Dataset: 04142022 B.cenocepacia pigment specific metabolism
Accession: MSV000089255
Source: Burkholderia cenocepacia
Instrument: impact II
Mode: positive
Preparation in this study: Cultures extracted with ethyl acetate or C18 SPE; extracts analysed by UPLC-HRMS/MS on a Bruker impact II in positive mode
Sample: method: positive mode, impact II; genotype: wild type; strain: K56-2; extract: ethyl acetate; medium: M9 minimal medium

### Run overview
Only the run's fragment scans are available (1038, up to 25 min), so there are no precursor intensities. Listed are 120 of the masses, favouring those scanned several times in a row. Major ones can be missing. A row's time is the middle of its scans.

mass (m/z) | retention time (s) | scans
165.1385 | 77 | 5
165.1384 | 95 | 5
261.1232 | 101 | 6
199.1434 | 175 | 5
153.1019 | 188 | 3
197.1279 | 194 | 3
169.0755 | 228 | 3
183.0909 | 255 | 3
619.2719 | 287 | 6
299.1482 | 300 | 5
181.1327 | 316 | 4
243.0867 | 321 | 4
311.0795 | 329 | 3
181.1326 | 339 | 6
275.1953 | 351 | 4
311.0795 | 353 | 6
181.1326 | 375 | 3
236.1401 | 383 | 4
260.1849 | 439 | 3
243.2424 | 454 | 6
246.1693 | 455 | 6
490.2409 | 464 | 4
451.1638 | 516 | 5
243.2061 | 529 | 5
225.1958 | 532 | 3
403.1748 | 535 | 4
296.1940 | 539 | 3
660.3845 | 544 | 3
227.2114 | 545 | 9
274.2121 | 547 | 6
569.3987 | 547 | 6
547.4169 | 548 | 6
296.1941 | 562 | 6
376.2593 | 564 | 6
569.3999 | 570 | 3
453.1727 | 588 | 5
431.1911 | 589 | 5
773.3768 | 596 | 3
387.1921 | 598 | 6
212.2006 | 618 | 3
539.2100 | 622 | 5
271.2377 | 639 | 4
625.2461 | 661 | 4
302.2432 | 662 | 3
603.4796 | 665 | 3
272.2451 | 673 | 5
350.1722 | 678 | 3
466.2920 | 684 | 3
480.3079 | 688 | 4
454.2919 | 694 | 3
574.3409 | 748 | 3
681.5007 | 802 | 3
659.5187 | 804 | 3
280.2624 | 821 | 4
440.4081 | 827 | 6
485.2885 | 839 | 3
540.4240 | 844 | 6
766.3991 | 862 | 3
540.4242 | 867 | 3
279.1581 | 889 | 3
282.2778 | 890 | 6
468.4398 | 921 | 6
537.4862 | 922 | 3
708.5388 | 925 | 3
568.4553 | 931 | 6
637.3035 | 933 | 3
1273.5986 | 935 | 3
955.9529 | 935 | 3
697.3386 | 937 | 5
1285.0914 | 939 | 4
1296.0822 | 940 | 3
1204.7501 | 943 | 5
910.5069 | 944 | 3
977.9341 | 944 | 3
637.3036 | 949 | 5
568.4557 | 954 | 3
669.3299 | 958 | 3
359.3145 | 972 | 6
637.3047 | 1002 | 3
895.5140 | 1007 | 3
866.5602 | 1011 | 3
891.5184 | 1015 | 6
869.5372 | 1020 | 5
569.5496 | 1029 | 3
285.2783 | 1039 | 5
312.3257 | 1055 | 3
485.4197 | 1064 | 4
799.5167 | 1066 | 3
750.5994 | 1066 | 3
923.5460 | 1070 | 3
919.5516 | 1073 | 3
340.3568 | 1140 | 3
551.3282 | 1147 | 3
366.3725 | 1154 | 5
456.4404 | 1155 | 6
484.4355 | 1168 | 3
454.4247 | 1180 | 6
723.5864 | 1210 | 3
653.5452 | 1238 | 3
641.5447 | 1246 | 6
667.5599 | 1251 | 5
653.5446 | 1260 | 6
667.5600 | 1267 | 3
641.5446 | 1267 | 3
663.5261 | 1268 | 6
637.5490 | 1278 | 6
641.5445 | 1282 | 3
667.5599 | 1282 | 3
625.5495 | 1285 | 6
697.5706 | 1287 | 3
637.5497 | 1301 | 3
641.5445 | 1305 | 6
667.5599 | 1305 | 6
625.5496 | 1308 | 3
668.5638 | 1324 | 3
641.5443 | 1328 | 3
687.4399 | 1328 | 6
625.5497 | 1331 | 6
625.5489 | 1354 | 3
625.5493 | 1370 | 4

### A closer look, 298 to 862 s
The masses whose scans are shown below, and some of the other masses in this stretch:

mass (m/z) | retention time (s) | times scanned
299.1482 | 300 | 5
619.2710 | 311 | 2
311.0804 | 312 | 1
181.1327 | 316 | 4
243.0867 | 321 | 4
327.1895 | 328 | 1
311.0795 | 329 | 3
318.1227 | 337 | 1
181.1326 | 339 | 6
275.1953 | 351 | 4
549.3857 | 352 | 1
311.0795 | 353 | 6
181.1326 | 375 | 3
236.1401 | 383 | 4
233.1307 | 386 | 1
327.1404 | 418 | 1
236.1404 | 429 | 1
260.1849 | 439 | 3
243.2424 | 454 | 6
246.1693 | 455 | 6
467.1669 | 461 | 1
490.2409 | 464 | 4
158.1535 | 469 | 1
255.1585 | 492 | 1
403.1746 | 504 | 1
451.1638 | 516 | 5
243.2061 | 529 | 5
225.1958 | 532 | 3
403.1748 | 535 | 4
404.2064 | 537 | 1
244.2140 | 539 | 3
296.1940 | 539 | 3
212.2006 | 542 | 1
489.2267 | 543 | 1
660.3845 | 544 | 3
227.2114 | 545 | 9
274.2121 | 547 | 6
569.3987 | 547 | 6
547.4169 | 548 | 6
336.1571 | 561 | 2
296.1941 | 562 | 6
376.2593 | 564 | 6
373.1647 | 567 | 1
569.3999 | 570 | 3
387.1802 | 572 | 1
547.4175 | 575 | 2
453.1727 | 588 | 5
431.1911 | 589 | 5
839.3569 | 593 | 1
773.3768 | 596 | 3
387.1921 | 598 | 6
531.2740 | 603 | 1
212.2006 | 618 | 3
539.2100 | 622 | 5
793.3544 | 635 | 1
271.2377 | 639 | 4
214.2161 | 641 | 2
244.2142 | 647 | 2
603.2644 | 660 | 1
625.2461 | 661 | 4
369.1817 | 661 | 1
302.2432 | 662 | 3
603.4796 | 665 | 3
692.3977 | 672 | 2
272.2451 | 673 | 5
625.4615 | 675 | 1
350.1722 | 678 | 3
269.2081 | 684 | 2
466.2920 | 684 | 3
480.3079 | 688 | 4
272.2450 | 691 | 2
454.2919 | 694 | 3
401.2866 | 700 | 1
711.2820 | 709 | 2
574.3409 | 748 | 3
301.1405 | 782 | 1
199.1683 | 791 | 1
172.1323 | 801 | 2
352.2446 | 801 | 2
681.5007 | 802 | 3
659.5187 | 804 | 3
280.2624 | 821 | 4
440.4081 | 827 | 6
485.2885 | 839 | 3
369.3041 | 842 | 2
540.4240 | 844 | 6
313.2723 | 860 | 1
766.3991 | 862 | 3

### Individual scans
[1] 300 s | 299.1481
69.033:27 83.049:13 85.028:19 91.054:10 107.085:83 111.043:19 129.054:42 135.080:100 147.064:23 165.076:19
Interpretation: Likely formula C15H22O6 ([M+H]+, ion C15H23O6+).
Annotated peaks: 69.033 = C4H5O+; 83.049 = C5H7O+; 85.028 = C4H5O2+; 91.054 = C7H7+; 107.085 = C8H11+; 111.043 = C6H7O2+; 129.054 = C6H9O3+; 135.080 = C9H11O+; 147.064 = C6H11O4+; 165.076 = C6H13O5+
Candidates for C15H22O6 [M+H]+, with the chance of each: Cc1ccc(C2OCC(O)C(C(O)C(O)CO)O2)cc1C, p=14%; Cc1ccc(C2OC(CO)C(O)C(C(O)CO)O2)cc1C, p=11%; Cc1ccc(C2OCC(O)C(C(O)C(O)CO)O2)c(C)c1, p=5%; other, p=70%

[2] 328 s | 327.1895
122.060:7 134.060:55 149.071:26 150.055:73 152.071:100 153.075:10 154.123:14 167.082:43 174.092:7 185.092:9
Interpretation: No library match. Candidate ion formulas, none certain: C16H27N2O5+ 0.34. By mass alone: 154.123 C9H16NO+.

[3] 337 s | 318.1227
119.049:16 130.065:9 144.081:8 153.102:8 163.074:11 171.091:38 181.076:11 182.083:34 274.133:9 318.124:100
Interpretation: The ion is C19H16N3O2+.
Annotated peaks: 119.049 = C8H7O+; 130.065 = C9H8N+; 144.081 = C10H10N+; 163.074 = C10H11O2+; 171.091 = C11H11N2+; 181.076 = C12H9N2+; 182.083 = C12H10N2+•; 274.133 = C18H16N3+ loss of CO2; 318.124 = precursor

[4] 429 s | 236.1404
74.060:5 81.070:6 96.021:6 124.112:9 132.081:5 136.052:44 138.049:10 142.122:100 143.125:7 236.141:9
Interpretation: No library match. No formula scored well. By mass alone: 132.081 C9H10N+, 124.112 C8H14N+, 81.070 C6H9+, 74.060 C3H8NO+.

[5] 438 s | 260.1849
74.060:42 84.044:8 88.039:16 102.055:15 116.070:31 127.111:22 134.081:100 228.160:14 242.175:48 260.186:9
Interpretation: Level 3: related to the [M+H]+ ion of Thr-C8:0, CCCCCCCC(=O)NC(C(=O)O)C(C)O, with +CH2 (+14.0157 Da). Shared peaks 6, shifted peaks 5. Ion C13H26NO4+, neutral C13H25NO4. Probably one more CH2 (methylated form or homolog); the site is not known. The formula is firmer than the structure.
Annotated peaks: 74.060 = C3H8NO+; 84.044 = C4H6NO+; 88.039 = C3H6NO2+; 102.055 = C4H8NO2+; 116.070 = C5H10NO2+; 127.111 = C8H15O+; 134.081 = C5H12NO3+; 228.160 = C12H22NO3+ loss of CH4O; 242.175 = C13H24NO3+ loss of H2O; 260.186 = precursor

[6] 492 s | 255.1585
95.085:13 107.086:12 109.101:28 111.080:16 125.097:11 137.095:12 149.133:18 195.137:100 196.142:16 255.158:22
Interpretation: The ion is C14H23O4+.
Annotated peaks: 95.085 = C7H11+; 107.086 = C8H11+; 109.101 = C8H13+; 111.080 = C7H11O+; 125.097 = C8H13O+; 137.095 = C9H13O+; 149.133 = C11H17+; 195.137 = C12H19O2+ loss of C2H4O2; 255.158 = precursor

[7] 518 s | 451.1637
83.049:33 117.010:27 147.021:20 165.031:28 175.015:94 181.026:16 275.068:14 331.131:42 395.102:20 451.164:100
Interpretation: Best ion formula, uncertain: C19H33O8P2+.
Annotated peaks: 83.049 = C5H7O+; 147.021 = C5H8O3P+; 165.031 = C5H10O4P+; 175.015 = C6H8O4P+; 181.026 = C5H10O5P+; 395.102 = C15H25O8P2+ loss of C4H8; 451.164 = precursor

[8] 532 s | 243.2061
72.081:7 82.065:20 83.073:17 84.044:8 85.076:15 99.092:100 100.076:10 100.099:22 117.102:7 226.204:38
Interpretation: Best ion formula, uncertain: C13H27N2O2+.
Annotated peaks: 72.081 = C4H10N+; 82.065 = C5H8N+; 84.044 = C4H6NO+; 85.076 = C4H9N2+; 99.092 = C5H11N2+; 100.076 = C5H10NO+; 117.102 = C5H13N2O+

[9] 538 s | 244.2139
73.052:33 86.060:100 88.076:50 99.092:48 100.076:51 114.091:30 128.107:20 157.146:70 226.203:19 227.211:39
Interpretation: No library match. Candidate ion formulas, none certain: C11H26N5O+ 0.18. Losses from the precursor: H2O to 226.203. By mass alone: 99.092 C5H11N2+.

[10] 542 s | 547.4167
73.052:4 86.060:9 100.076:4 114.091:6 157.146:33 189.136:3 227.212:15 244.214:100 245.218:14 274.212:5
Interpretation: Best ion formula, uncertain: C26H55N6O6+.
Annotated peaks: 86.060 = C4H8NO+; 100.076 = C5H10NO+; 114.091 = C6H12NO+; 227.212 = C13H27N2O+; 274.212 = C13H28N3O3+

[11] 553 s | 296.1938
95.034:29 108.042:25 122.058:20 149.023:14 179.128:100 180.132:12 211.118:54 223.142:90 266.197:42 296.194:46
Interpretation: [M+Na]+ of C13H27N3O3, probably Fragin, CCCCCCCC(=O)NCC(C(C)C)[N+]([O-])=NO. Another ion of the same compound would help confirm this.
Annotated peaks: 108.042 = C4H7NNaO+; 122.058 = C5H9NNaO+; 223.142 = C10H20N2NaO2+ loss of C3H7NO; 296.194 = precursor

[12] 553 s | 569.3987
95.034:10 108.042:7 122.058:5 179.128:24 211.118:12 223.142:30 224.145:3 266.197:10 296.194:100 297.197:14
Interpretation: Best ion formula, uncertain: C26H54N6NaO6+.
Annotated peaks: 108.042 = C4H7NNaO+; 122.058 = C5H9NNaO+; 223.142 = C10H20N2NaO2+

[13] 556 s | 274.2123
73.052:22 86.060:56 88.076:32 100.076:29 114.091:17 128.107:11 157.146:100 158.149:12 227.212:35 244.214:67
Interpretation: [M+H]+, C13H27N3O3, CCCCCCCC(=O)NCC(C(C)C)[N+]([O-])=NO, Fragin [level 2]. Class: Organic nitrogen compounds > Organonitrogen compounds.
Annotated peaks: 86.060 = C4H8NO+; 88.076 = C4H10NO+; 100.076 = C5H10NO+; 114.091 = C6H12NO+; 128.107 = C7H14NO+

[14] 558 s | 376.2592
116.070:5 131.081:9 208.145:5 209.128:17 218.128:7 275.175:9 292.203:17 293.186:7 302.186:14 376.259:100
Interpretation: Tentatively CC(C)(C)C(=O)Nc1cc(NC(=O)C(C)(C)C)cc(NC(=O)C(C)(C)C)c1 (C21H33N3O3, [M+H]+).
Annotated peaks: 116.070 = C5H10NO2+; 131.081 = C5H11N2O2+; 208.145 = C11H18N3O+; 209.128 = C11H17N2O2+; 218.128 = C12H16N3O+; 275.175 = C16H23N2O2+; 293.186 = C16H25N2O3+ loss of C5H9N; 302.186 = C17H24N3O2+ loss of C4H10O; 376.259 = precursor
Candidates for C21H33N3O3 [M+H]+, with the chance of each: CC(C)(C)C(=O)Nc1cc(NC(=O)C(C)(C)C)cc(NC(=O)C(C)(C)C)c1, p=53%; N-[3,5-bis(2-methylbutanoylamino)phenyl]-2-methylbutanamide, CCC(C)C(=O)Nc1cc(NC(=O)C(C)CC)cc(NC(=O)C(C)CC)c1, p=5%; CC(C)CC(=O)Nc1cc(NC(=O)C(C)(C)C)cc(NC(=O)C(C)(C)C)c1, p=3%; other, p=39%

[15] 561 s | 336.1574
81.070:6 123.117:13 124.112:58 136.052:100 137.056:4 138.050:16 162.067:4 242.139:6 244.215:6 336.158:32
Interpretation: Best ion formula, uncertain: C15H27ClNO5+.
Annotated peaks: 81.070 = C6H9+; 123.117 = C9H15+; 124.112 = C8H14N+; 136.052 = C5H11ClNO+; 162.067 = C7H13ClNO+; 242.139 = C12H20NO4+ loss of C3H7ClO; 336.158 = precursor
Candidates for C15H26ClNO5 [M+H]+, with the chance of each: CC1(C)CC(OC(=O)CCC(=O)O)CC(C)(C)N1OCCCl (in silico), p=15%; other, p=85%

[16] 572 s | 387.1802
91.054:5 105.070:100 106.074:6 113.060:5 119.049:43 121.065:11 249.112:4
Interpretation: Likely formula C22H26O6 ([M+H]+, ion C22H27O6+).
Annotated peaks: 91.054 = C7H7+; 105.070 = C8H9+; 113.060 = C6H9O2+; 119.049 = C8H7O+; 121.065 = C8H9O+; 249.112 = C14H17O4+
Candidates for C22H26O6 [M+H]+, with the chance of each: Cc1ccc(C2OC3COC(c4ccc(C)cc4)OC3C(C(O)CO)O2)cc1, p=51%; Cc1ccc(C2OCC(C3OC(c4ccc(C)cc4)OC3C(O)CO)O2)cc1, p=5%; Cc1ccc(C2OCC(C(O)C(O)C3COC(c4ccc(C)cc4)O3)O2)cc1, p=4%; other, p=40%

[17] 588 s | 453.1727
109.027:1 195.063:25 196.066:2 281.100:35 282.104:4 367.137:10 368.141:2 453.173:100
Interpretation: Tentatively CC1CC(=O)OC(C)CC(=O)OC(C)CC(=O)OC(C)CC(=O)OC(C)CC(=O)O1 (C20H30O10, [M+Na]+). Class: Carboxylic acids and derivatives.
Annotated peaks: 195.063 = C8H12NaO4+; 453.173 = precursor
Candidates for C20H30O10 [M+Na]+, with the chance of each: CC1CC(=O)OC(C)CC(=O)OC(C)CC(=O)OC(C)CC(=O)OC(C)CC(=O)O1, p=51%; CCC1OC(=O)C(CC)OC(=O)C(CC)OC(=O)C(CC)OC(=O)C(CC)OC1=O, p=4%; other, p=45%

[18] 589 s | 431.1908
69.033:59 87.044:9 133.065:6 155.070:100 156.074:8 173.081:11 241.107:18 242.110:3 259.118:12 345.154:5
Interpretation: Appears at about the same time as scan 17, and together they fit one molecule, C20H30O10, as [M+Na]+ there and [M+H]+ here. Tentatively CC1CC(=O)OC(C)CC(=O)OC(C)CC(=O)OC(C)CC(=O)OC(C)CC(=O)O1 (C20H30O10, [M+H]+). Class: Carboxylic acids and derivatives.
Annotated peaks: 69.033 = C4H5O+; 87.044 = C4H7O2+; 133.065 = C9H9O+; 155.070 = C8H11O3+; 173.081 = C8H13O4+; 241.107 = C12H17O5+; 259.118 = C12H19O6+; 345.154 = C16H25O8+ loss of C4H6O2
Candidates for C20H30O10 [M+H]+, with the chance of each: CC1CC(=O)OC(C)CC(=O)OC(C)CC(=O)OC(C)CC(=O)OC(C)CC(=O)O1, p=56%; other, p=44%

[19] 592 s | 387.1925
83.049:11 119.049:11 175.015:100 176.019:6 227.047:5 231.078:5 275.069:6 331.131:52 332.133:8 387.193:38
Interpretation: Best ion formula, uncertain: C19H32O6P+.
Annotated peaks: 83.049 = C5H7O+; 119.049 = C8H7O+; 175.015 = C6H8O4P+; 227.047 = C10H12O4P+; 231.078 = C10H16O4P+; 275.069 = C11H16O6P+; 331.131 = C15H24O6P+ loss of C4H8; 387.193 = precursor
Candidates for C19H31O6P [M+H]+, with the chance of each: CC(C)(C)c1ccc(OP2(=O)OCC(CO)(CO)CO2)c(C(C)(C)C)c1 (in silico), p=18%; other, p=82%

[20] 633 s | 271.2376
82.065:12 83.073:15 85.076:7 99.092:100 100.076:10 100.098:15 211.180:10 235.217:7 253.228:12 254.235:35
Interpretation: Likely formula C15H30N2O2 ([M+H]+, ion C15H31N2O2+).
Annotated peaks: 82.065 = C5H8N+; 85.076 = C4H9N2+; 99.092 = C5H11N2+; 100.076 = C5H10NO+; 211.180 = C12H23N2O+ loss of C3H8O; 235.217 = C15H27N2+ loss of 2 H2O; 253.228 = C15H29N2O+ loss of H2O

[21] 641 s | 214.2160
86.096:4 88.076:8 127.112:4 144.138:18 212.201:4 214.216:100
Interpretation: Likely formula C13H27NO ([M+H]+, ion C13H28NO+).
Annotated peaks: 86.096 = C5H12N+; 88.076 = C4H10NO+; 127.112 = C8H15O+ loss of C5H13N; 144.138 = C8H18NO+ loss of C5H10; 214.216 = precursor
Candidates for C13H27NO [M+H]+, with the chance of each: CCCCCCCC(=O)NCC(C)CC (in silico), p=14%; N-pentyloctanamide, CCCCCCCC(=O)NCCCCC, p=10%; N-(3-methylbutyl)octanamide, CCCCCCCC(=O)NCCC(C)C, p=8%; other, p=68%

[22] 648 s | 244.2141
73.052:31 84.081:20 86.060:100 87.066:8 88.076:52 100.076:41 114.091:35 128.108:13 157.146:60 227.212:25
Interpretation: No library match. No formula scored well.

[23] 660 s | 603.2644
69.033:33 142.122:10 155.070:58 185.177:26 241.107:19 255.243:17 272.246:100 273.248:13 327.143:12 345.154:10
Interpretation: Best ion formula, uncertain: C28H43O14+. A better scan would help confirm this. Some main peaks are unassigned, so the spectrum may be mixed.

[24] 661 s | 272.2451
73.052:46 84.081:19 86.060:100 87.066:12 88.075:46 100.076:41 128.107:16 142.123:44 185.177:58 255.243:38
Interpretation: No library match. No formula scored well.

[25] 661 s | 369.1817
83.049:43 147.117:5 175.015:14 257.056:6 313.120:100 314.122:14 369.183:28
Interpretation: Best ion formula, uncertain: C21H25N2O4+.
Annotated peaks: 83.049 = C5H7O+; 147.117 = C11H15+; 257.056 = C13H9N2O4+; 313.120 = C17H17N2O4+ loss of C4H8; 369.183 = precursor

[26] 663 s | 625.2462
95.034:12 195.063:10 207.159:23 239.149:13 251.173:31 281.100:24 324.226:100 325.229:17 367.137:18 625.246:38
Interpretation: Tentatively CC1CC(=O)OC(C)CC(=O)OC(C)CC(=O)OC(C)CC(=O)OC(C)CC(=O)OC(C)CC(=O)OC(C)CC(=O)O1 (C28H42O14, [M+Na]+). A better scan would help confirm this.
Annotated peaks: 95.034 = C2H7O4+; 195.063 = C8H12NaO4+; 207.159 = C10H23O4+; 239.149 = C10H23O6+; 625.246 = precursor
Candidates for C28H42O14 [M+Na]+, with the chance of each: CC1CC(=O)OC(C)CC(=O)OC(C)CC(=O)OC(C)CC(=O)OC(C)CC(=O)OC(C)CC(=O)OC(C)CC(=O)O1, p=59%; CCC1OC(=O)C(CC)OC(=O)C(CC)OC(=O)C(CC)OC(=O)C(CC)OC(=O)C(CC)OC(=O)C(CC)OC1=O, p=8%; other, p=33%

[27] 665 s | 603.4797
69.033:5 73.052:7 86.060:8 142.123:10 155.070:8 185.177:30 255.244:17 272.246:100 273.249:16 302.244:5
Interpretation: Best ion formula, uncertain: C30H63N6O6+.
Annotated peaks: 69.033 = C4H5O+; 86.060 = C4H8NO+; 142.123 = C8H16NO+; 155.070 = C8H11O3+; 255.244 = C15H31N2O+; 302.244 = C15H32N3O3+
Candidates for C15H31N3O3 [2M+H]+, with the chance of each: CCCCCCCCCC(=O)NCC(C(C)C)[N+]([O-])=NO (in silico), p=21%; other, p=79%

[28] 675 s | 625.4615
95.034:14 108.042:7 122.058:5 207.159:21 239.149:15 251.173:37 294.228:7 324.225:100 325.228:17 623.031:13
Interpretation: Best ion formula, uncertain: C30H62N6NaO6+.
Annotated peaks: 108.042 = C4H7NNaO+; 122.058 = C5H9NNaO+; 251.173 = C12H24N2NaO2+

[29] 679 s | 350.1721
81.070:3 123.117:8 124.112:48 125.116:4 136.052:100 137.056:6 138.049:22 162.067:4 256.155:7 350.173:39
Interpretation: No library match. No formula scored well. By mass alone: 124.112 C8H14N+, 123.117 C9H15+.

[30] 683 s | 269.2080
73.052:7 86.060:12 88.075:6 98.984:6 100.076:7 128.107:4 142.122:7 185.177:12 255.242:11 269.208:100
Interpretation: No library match. No formula scored well.

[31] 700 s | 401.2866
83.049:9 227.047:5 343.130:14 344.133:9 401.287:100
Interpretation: Best ion formula, uncertain: C20H42NaO6+. Another ion of the same compound would help confirm this.

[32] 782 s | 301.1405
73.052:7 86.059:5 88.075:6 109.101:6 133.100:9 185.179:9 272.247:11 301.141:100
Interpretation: Best ion formula, uncertain: C16H22NaO4+. A better scan would help confirm this.

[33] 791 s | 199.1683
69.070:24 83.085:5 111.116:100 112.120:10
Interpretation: The ion is C12H23O2+.
Annotated peaks: 69.070 = C5H9+; 83.085 = C6H11+; 111.116 = C8H15+ loss of C4H8O2

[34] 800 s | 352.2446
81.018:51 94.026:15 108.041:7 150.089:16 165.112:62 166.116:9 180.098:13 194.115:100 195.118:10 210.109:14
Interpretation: Likely formula C18H35NO4 ([M+Na]+, ion C18H35NNaO4+).
Annotated peaks: 94.026 = C3H5NNaO+; 108.041 = C4H7NNaO+; 150.089 = C7H13NNaO+; 165.112 = C7H17O4+; 180.098 = C8H15NNaO2+; 194.115 = C9H17NNaO2+; 210.109 = C9H17NNaO3+
Candidates for C18H35NO4 [M+Na]+, with the chance of each: CCCCCCCCC1OOC(CCCCCCCC(N)=O)O1 (in silico), p=19%; other, p=81%

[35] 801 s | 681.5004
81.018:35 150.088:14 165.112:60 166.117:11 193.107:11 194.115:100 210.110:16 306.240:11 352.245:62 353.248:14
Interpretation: Comes out with scan 34, and together they fit one molecule, C18H35NO4, as [M+Na]+ there and [2M+Na]+ here. So this ion is probably C36H70N2NaO8+.
Annotated peaks: 150.088 = C7H13NNaO+; 165.112 = C7H17O4+; 193.107 = C8H17O5+; 194.115 = C9H17NNaO2+; 210.110 = C9H17NNaO3+; 306.240 = C17H33NNaO2+; 352.245 = C18H35NNaO4+

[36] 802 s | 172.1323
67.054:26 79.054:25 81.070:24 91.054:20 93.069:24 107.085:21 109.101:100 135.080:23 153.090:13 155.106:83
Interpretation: The ion is C9H18NO2+.
Annotated peaks: 67.054 = C5H7+; 79.054 = C6H7+; 81.070 = C6H9+ loss of C3H9NO2; 91.054 = C7H7+; 93.069 = C7H9+; 107.085 = C8H11+; 109.101 = C8H13+ loss of CH5NO2; 155.106 = C9H15O2+ loss of NH3

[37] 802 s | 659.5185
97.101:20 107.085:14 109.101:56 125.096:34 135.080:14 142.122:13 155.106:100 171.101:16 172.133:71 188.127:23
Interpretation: Best ion formula, uncertain: C36H71N2O8+. Another ion of the same compound would help confirm this.
Annotated peaks: 97.101 = C7H13+; 107.085 = C8H11+; 109.101 = C8H13+; 125.096 = C8H13O+; 135.080 = C9H11O+; 142.122 = C8H16NO+; 155.106 = C9H15O2+; 171.101 = C9H15O3+; 172.133 = C9H18NO2+; 188.127 = C9H18NO3+

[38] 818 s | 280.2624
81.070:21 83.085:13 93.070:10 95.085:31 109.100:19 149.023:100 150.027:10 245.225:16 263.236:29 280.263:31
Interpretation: The ion is C18H34NO+.
Annotated peaks: 81.070 = C6H9+; 83.085 = C6H11+; 93.070 = C7H9+; 95.085 = C7H11+; 109.100 = C8H13+; 245.225 = C18H29+ loss of H2O + NH3; 263.236 = C18H31O+ loss of NH3; 280.263 = precursor

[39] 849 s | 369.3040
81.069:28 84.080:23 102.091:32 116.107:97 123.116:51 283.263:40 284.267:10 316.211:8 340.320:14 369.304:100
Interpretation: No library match. No formula scored well. By mass alone: 123.116 C9H15+, 84.080 C5H10N+, 81.069 C6H9+. Possible markers: 84.080 (lysine or pipecolate immonium).

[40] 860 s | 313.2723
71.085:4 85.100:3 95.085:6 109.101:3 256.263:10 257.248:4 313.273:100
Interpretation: The ion is C19H37O3+. A better scan would help confirm this.
Annotated peaks: 71.085 = C5H11+; 85.100 = C6H13+; 95.085 = C7H11+; 109.101 = C8H13+; 257.248 = C16H33O2+ loss of C3H4O; 313.273 = precursor

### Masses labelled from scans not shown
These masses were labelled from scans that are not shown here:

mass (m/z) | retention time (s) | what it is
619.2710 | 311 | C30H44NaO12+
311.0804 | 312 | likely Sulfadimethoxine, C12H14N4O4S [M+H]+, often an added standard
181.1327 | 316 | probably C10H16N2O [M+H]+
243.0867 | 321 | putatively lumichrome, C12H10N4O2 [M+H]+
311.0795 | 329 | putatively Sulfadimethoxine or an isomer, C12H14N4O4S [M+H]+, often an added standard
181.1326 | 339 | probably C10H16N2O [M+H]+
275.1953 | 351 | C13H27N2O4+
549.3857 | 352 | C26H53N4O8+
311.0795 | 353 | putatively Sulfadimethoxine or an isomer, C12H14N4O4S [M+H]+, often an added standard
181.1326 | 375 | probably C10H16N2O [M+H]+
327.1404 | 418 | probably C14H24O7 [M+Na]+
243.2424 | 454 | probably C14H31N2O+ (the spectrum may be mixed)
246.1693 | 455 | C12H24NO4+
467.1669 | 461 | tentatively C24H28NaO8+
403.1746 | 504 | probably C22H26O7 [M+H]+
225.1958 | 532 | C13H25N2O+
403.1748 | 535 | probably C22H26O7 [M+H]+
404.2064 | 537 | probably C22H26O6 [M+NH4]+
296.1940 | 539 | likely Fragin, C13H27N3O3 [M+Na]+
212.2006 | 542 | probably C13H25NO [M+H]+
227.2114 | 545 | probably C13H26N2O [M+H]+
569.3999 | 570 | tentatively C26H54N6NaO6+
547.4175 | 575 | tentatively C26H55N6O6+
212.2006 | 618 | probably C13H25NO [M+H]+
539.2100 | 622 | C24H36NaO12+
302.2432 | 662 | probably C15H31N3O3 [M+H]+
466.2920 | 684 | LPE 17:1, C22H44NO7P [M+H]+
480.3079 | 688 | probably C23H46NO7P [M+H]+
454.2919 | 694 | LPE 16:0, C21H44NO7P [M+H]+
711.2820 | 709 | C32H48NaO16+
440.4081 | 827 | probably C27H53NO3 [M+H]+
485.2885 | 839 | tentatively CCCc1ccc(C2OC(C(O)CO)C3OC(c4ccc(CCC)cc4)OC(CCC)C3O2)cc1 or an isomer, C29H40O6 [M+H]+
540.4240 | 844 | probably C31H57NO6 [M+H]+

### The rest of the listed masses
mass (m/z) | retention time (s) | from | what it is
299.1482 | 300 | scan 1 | probably C15H22O6 [M+H]+
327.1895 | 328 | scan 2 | not assigned
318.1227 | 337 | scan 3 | C19H16N3O2+
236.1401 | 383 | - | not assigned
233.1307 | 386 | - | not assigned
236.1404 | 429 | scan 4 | not assigned
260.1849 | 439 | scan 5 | probably C13H25NO4 [M+H]+
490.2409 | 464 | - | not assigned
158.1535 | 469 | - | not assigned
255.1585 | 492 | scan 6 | C14H23O4+
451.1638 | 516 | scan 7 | tentatively C19H33O8P2+
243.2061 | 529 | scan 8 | tentatively C13H27N2O2+
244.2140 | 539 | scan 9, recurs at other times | not assigned (perhaps background, or a peak's tail)
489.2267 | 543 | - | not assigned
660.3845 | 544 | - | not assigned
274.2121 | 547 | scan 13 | putatively Fragin, C13H27N3O3 [M+H]+
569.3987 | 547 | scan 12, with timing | probably [2M+Na]+ of the molecule that gives 274.2121 (putatively Fragin)
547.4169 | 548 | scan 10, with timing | probably [2M+H]+ of the molecule that gives 274.2121 (putatively Fragin)
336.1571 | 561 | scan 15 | tentatively C15H27ClNO5+
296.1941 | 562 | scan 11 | likely Fragin, C13H27N3O3 [M+Na]+
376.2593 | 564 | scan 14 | tentatively CC(C)(C)C(=O)Nc1cc(NC(=O)C(C)(C)C)cc(NC(=O)C(C)(C)C)c1, C21H33N3O3 [M+H]+, usually a lab contaminant
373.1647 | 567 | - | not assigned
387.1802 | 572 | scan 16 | probably C22H26O6 [M+H]+
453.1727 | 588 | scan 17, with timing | probably [M+Na]+ of the molecule that gives 431.1911 (C20H30O10), usually a lab contaminant
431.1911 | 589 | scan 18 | tentatively CC1CC(=O)OC(C)CC(=O)OC(C)CC(=O)OC(C)CC(=O)OC(C)CC(=O)O1, C20H30O10 [M+H]+, usually a lab contaminant
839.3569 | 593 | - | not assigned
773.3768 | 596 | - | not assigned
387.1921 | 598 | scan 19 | tentatively C19H32O6P+
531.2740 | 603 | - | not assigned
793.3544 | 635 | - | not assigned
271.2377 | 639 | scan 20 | probably C15H30N2O2 [M+H]+
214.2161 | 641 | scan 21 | probably C13H27NO [M+H]+
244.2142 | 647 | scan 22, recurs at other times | not assigned (perhaps background, or a peak's tail)
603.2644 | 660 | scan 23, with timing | probably [M+H]+ of the molecule that gives 625.2461 (C28H42O14), usually a lab contaminant
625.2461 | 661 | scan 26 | tentatively CC1CC(=O)OC(C)CC(=O)OC(C)CC(=O)OC(C)CC(=O)OC(C)CC(=O)OC(C)CC(=O)OC(C)CC(=O)O1, C28H42O14 [M+Na]+, usually a lab contaminant
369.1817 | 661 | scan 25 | tentatively C21H25N2O4+
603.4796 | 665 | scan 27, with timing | probably [2M+H]+ of the molecule that gives 302.2432 (C15H31N3O3)
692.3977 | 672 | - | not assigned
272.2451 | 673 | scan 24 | not assigned
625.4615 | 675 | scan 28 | tentatively C30H62N6NaO6+
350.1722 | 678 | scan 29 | not assigned
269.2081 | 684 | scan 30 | not assigned
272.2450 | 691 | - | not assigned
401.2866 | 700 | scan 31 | tentatively C20H42NaO6+
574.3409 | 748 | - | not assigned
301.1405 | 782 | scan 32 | tentatively C16H22NaO4+
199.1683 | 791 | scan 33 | C12H23O2+
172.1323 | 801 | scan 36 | C9H18NO2+
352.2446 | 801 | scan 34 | probably C18H35NO4 [M+Na]+
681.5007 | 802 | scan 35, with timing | probably [2M+Na]+ of the molecule that gives 352.2446 (C18H35NO4)
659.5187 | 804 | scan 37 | tentatively C36H71N2O8+
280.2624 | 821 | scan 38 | C18H34NO+
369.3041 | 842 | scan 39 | not assigned
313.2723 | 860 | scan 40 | probably C19H37O3+
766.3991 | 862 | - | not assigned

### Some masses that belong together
- At 547 s, 3 masses probably come from one molecule, putatively Fragin (C13H27N3O3): 274.2121 [M+H]+, 547.4169 [2M+H]+ and 569.3987 [2M+Na]+.
- At 589 s, 2 masses probably come from one molecule, tentatively CC1CC(=O)OC(C)CC(=O)OC(C)CC(=O)OC(C)CC(=O)OC(C)CC(=O)O1 (C20H30O10), usually a lab contaminant: 431.1911 [M+H]+ and 453.1727 [M+Na]+.
- At 661 s, 2 masses probably come from one molecule, tentatively CC1CC(=O)OC(C)CC(=O)OC(C)CC(=O)OC(C)CC(=O)OC(C)CC(=O)OC(C)CC(=O)OC(C)CC(=O)O1 (C28H42O14), usually a lab contaminant: 625.2461 [M+Na]+ and 603.2644 [M+H]+.
- At 662 s, 2 masses probably come from one molecule, C15H31N3O3: 302.2432 [M+H]+ and 603.4796 [2M+H]+.
- At 801 s, 2 masses probably come from one molecule, C18H35NO4: 352.2446 [M+Na]+ and 681.5007 [2M+Na]+.